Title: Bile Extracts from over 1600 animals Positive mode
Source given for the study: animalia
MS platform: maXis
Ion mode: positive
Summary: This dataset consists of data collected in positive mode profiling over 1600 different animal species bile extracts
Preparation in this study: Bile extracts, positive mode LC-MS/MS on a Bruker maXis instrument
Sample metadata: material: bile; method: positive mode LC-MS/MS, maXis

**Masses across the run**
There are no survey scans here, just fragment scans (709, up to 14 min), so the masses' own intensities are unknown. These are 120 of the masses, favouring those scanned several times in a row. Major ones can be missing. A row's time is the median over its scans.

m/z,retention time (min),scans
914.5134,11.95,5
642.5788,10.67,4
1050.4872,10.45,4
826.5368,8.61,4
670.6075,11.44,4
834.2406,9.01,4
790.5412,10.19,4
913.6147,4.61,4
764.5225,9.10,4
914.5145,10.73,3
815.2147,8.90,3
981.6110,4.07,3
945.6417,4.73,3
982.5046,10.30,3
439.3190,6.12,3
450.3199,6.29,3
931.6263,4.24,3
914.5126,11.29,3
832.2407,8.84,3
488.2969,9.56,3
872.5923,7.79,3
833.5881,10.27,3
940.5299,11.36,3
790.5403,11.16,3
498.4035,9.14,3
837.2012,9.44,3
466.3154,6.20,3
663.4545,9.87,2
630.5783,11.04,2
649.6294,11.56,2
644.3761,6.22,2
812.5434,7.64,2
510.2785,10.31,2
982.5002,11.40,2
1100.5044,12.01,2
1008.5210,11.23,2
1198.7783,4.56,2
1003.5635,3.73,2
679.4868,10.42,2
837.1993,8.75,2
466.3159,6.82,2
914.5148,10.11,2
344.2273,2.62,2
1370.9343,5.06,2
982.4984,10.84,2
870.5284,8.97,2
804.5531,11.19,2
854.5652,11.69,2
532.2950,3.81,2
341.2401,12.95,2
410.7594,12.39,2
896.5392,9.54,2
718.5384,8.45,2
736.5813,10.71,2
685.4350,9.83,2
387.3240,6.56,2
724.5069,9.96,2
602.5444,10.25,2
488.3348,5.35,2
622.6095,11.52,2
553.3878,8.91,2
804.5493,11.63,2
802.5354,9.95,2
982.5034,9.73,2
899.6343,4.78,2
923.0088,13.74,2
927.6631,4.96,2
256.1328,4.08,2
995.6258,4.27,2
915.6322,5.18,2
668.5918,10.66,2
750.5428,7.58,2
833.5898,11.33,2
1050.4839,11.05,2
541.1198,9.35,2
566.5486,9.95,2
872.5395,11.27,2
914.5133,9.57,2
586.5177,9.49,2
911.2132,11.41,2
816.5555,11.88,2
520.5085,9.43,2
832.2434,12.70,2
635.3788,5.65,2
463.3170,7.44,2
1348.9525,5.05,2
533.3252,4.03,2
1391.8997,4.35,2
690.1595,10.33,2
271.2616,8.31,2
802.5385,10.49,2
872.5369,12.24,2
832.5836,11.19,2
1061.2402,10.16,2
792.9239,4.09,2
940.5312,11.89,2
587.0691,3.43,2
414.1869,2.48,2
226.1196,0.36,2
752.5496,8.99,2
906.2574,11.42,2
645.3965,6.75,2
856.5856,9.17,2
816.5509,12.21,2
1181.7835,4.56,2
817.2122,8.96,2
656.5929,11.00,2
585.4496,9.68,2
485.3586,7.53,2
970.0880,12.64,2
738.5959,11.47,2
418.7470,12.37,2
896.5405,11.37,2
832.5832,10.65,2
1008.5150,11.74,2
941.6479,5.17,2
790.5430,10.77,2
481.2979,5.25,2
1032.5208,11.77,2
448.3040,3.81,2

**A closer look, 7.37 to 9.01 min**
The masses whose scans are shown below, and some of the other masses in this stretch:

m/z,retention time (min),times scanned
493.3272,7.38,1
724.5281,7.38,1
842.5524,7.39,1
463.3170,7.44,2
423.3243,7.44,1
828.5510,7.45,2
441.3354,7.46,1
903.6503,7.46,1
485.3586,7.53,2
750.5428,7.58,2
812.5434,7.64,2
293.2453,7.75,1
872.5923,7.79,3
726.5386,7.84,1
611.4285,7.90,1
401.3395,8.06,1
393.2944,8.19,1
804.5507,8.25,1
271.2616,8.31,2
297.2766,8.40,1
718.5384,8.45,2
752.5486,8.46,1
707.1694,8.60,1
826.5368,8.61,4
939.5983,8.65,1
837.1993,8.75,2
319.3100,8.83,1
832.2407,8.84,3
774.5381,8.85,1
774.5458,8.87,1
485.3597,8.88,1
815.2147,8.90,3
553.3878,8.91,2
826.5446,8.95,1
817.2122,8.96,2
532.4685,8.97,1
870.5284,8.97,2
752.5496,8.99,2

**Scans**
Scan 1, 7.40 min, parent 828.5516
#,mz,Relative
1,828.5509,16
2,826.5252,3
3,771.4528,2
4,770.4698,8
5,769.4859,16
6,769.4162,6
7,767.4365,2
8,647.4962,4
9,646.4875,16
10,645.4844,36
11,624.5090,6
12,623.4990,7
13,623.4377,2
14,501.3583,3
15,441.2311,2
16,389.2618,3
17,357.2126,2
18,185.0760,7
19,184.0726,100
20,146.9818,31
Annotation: Ion formula probably C46H80NNaO8P+.
Assigned peaks: 146.9818 C2H5NaO4P+; 770.4698 C42H70NNaO8P+ (loss of C4H10); 828.5509 C46H80NNaO8P+ (precursor)

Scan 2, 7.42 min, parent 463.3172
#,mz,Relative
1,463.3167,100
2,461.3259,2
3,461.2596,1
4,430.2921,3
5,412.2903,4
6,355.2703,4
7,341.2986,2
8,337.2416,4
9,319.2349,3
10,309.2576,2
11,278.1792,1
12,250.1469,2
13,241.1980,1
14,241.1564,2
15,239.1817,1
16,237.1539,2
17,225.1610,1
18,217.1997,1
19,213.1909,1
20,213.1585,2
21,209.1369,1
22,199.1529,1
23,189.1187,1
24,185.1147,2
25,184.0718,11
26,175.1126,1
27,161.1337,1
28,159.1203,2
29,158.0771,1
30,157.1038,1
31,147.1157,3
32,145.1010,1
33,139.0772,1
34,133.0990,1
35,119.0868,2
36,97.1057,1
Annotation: Low-mass fragments fit 161.1337 C12H17+, 145.1010 C11H13+, 119.0868 C9H11+. Formula: undetermined. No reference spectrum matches.

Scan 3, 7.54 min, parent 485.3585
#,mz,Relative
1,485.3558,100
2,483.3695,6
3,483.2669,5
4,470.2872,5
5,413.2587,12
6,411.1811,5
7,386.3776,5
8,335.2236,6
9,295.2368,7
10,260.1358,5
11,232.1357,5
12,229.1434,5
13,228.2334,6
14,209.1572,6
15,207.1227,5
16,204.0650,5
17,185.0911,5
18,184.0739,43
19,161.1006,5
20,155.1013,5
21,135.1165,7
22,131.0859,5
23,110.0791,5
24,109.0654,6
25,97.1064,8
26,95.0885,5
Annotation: Low-mass fragments fit 135.1165 C10H15+, 131.0859 C10H11+, 109.0654 C7H9O+. Formula: undetermined. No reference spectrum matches.

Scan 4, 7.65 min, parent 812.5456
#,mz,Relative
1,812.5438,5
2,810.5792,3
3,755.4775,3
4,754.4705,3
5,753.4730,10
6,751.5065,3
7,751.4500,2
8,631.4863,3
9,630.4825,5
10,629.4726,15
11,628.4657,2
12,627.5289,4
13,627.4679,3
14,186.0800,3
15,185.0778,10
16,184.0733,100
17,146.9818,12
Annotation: Ion formula probably C42H80NNaO10P+. Likely class: Glycerophospholipids.
Assigned peaks: 146.9818 C2H5NaO4P+; 753.4730 C39H71NaO10P+ (loss of C3H9N); 812.5438 C42H80NNaO10P+ (precursor)

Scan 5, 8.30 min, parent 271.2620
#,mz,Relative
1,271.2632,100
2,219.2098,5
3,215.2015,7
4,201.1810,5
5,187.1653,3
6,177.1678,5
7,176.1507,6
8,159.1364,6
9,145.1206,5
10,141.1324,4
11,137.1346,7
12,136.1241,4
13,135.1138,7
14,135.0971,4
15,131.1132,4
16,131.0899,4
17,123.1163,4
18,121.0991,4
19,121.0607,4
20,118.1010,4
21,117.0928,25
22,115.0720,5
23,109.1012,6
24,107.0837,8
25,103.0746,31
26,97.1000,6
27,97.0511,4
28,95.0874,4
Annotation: [M+H]+ of C17H34O2; probably Methyl hexadecanoate, CCCCCCCCCCCCCCCC(=O)OC or a near isomer.

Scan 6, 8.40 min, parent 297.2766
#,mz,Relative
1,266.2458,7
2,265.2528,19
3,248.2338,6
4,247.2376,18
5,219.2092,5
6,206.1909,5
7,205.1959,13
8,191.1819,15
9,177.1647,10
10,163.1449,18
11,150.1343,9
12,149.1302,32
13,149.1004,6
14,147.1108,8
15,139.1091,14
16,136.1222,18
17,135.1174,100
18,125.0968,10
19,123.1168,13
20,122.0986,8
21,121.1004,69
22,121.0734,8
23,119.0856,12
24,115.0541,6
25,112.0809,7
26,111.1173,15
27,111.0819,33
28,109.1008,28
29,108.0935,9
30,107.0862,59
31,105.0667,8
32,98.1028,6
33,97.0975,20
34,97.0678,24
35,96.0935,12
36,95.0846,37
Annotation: Tentatively the lipid FA 18:1 methyl ester (C19H36O2, [M+H]+).
Assigned peaks: 95.0846 C7H11+; 107.0862 C8H11+; 109.1008 C8H13+ (loss of C11H24O2); 111.1173 C8H15+ (loss of C11H22O2); 119.0856 C9H11+; 121.1004 C9H13+; 123.1168 C9H15+ (loss of C10H22O2); 125.0968 C8H13O+ (loss of C11H24O); 135.1174 C10H15+; 219.2092 C16H27+; 265.2528 C18H33O+ (loss of CH4O)

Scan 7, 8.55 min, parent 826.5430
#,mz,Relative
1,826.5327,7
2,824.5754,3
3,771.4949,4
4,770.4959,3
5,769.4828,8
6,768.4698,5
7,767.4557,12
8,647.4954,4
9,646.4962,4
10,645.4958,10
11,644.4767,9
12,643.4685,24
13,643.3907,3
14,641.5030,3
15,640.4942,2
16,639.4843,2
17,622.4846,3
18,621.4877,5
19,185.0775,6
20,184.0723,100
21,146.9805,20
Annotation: Ion formula probably C48H77NO8P+. A better scan would help confirm this.
Assigned peaks: 184.0723 C5H15NO4P+; 769.4828 C45H70O8P+ (loss of C3H7N); 771.4949 C45H72O8P+ (loss of C3H5N); 826.5327 C48H77NO8P+ (precursor)

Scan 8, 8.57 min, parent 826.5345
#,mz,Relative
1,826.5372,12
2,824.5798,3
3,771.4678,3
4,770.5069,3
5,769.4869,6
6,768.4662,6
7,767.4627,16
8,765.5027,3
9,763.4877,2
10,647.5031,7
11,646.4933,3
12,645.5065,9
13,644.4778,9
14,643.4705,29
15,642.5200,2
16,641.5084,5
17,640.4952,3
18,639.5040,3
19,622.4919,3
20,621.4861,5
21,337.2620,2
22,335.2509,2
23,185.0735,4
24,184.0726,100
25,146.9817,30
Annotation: Tentatively the lipid PC 40:9;O (C48H78NO9P, [M+H-H2O]+). A better scan would help confirm this.
Assigned peaks: 184.0726 C5H15NO4P+; 767.4627 C45H68O8P+ (loss of C3H9N); 826.5372 C48H77NO8P+ (precursor)

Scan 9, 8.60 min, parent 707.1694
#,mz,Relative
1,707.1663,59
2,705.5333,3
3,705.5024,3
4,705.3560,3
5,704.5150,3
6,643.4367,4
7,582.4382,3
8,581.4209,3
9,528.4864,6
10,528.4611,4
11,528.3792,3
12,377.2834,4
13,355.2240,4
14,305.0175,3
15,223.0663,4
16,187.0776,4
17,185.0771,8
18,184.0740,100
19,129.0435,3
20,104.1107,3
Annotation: Reads as siloxane background ion. A better scan would help confirm this.

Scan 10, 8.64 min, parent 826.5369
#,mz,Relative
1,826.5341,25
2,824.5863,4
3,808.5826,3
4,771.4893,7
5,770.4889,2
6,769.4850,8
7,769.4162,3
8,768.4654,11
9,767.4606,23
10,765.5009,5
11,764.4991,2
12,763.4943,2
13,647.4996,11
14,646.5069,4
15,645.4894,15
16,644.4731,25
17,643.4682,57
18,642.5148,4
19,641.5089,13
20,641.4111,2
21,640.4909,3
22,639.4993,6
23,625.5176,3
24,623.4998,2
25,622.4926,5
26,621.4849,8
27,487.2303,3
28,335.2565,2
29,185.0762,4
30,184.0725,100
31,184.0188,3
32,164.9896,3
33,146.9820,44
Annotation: Ion formula probably C48H77NO8P+. A better scan would help confirm this.
Assigned peaks: 184.0725 C5H15NO4P+; 767.4606 C45H68O8P+ (loss of C3H9N); 769.4850 C45H70O8P+ (loss of C3H7N); 826.5341 C48H77NO8P+ (precursor)

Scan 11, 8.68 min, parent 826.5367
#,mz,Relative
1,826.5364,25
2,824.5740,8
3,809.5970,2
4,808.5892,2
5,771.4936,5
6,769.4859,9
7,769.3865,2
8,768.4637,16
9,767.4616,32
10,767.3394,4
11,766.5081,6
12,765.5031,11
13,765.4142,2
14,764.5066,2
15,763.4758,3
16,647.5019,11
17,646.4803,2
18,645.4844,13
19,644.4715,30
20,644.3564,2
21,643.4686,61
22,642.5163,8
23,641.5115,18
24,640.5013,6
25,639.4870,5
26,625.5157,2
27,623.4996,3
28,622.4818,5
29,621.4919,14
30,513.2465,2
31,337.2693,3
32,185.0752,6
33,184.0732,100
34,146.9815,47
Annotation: Tentatively the lipid PC 40:9;O (C48H78NO9P, [M+H-H2O]+). A better scan would help confirm this.
Assigned peaks: 184.0732 C5H15NO4P+; 767.4616 C45H68O8P+ (loss of C3H9N); 769.4859 C45H70O8P+ (loss of C3H7N); 771.4936 C45H72O8P+ (loss of C3H5N); 826.5364 C48H77NO8P+ (precursor)

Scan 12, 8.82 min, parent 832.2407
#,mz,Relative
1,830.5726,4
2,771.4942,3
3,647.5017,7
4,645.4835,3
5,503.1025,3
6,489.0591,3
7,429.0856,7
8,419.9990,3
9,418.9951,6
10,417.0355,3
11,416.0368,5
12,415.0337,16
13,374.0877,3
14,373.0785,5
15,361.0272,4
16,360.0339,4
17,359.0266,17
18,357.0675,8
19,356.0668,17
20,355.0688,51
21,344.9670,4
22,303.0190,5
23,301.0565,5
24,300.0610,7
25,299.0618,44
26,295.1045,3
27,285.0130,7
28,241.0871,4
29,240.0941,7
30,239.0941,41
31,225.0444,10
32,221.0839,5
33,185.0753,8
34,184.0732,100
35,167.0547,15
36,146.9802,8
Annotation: Reads as siloxane background ion.

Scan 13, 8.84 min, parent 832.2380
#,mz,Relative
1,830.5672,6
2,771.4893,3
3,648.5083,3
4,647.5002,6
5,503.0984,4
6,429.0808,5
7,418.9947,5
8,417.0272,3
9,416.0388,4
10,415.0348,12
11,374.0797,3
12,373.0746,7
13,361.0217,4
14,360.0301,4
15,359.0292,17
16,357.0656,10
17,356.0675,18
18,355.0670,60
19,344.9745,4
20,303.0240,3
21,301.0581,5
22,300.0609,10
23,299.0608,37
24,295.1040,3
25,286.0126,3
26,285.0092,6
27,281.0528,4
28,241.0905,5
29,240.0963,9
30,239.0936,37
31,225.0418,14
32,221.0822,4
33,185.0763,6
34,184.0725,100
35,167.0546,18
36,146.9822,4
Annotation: Reads as siloxane background ion.

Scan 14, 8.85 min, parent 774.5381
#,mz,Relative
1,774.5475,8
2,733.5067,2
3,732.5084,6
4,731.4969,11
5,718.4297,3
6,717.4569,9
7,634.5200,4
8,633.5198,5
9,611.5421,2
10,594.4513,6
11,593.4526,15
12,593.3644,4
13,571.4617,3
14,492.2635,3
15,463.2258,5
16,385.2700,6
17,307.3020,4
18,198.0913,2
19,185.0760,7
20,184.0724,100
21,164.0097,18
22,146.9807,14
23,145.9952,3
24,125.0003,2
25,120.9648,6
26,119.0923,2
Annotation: Ion formula probably C45H77NO7P+. Likely class: Glycerophospholipids.
Assigned peaks: 164.0097 C4H7NO4P+; 184.0724 C5H15NO4P+; 385.2700 C18H42O6P+; 463.2258 C25H36O6P+; 731.4969 C43H72O7P+ (loss of C2H5N); 774.5475 C45H77NO7P+ (precursor)

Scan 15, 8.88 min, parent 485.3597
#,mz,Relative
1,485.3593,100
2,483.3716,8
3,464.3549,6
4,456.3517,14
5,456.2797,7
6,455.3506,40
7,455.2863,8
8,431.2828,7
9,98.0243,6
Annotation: Neutral losses: CH2O to 455.3506. Low-mass fragments fit 98.0243 C4H4NO2+. Formula: undetermined. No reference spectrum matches.

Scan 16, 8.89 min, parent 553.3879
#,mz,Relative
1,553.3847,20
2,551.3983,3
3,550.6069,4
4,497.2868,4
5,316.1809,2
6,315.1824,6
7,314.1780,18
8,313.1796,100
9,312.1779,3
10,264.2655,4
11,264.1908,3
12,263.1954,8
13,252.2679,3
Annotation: Ion formula probably C30H58NaO5S+.
Assigned peaks: 313.1796 C15H30NaO3S+; 553.3847 C30H58NaO5S+ (precursor)
Possible structures for C30H58O5S [M+Na]+ (probability): Didodecyl 3,3'-sulphinylbispropionate, CCCCCCCCCCCCOC(=O)CC[S+]([O-])CCC(=O)OCCCCCCCCCCCC 0.35; other 0.65

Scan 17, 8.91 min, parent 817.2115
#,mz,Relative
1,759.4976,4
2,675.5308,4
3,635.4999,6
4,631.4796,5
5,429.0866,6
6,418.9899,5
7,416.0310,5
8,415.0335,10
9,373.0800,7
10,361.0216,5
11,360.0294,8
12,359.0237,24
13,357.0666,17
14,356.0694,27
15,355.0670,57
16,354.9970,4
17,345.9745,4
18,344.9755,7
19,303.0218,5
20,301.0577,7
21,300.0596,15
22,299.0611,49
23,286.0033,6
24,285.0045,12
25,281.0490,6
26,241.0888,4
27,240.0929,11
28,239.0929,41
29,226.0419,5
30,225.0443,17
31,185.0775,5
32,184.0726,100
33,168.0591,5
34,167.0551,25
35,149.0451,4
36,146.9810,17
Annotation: Reads as siloxane background ion.

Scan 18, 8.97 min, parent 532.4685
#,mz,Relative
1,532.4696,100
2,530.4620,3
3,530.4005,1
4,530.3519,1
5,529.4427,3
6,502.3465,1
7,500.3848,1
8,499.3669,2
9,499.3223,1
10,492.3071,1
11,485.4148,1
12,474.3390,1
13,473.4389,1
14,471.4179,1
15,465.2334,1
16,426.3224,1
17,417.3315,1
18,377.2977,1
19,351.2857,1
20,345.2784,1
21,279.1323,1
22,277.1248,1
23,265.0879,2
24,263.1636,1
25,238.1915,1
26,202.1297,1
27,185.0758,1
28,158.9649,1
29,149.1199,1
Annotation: The ion is C32H63NNaO3+. Another ion of the same compound would help confirm this.

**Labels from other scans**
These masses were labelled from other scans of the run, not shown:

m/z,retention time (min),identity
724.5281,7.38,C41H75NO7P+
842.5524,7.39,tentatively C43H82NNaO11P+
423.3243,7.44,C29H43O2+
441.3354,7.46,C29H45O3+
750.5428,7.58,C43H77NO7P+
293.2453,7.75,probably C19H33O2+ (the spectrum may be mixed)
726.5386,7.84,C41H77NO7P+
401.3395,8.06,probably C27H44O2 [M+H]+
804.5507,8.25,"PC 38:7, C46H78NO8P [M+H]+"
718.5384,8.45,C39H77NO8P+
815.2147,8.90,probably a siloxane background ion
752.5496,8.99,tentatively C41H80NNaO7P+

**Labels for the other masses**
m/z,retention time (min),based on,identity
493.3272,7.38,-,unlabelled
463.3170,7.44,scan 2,unlabelled
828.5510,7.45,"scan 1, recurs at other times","tentatively C46H80NNaO8P+ (perhaps background, or a peak's tail)"
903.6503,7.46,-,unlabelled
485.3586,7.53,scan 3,unlabelled
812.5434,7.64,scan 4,tentatively C42H80NNaO10P+
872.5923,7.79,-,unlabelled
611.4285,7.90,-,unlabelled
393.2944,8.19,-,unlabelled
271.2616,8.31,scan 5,"likely Methyl hexadecanoate or an isomer, C17H34O2 [M+H]+"
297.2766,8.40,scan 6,"tentatively FA 18:1 methyl ester, C19H36O2 [M+H]+"
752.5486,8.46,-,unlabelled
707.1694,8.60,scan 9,probably a siloxane background ion
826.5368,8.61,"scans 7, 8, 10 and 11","tentatively PC 40:9;O, C48H78NO9P [M+H-H2O]+"
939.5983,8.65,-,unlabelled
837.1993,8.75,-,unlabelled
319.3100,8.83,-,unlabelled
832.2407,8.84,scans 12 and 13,probably a siloxane background ion
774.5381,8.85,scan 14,tentatively C45H77NO7P+
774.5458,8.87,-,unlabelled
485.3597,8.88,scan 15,unlabelled
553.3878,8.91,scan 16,tentatively C30H58NaO5S+
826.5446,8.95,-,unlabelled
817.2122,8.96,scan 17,probably a siloxane background ion
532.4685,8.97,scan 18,probably C32H63NNaO3+
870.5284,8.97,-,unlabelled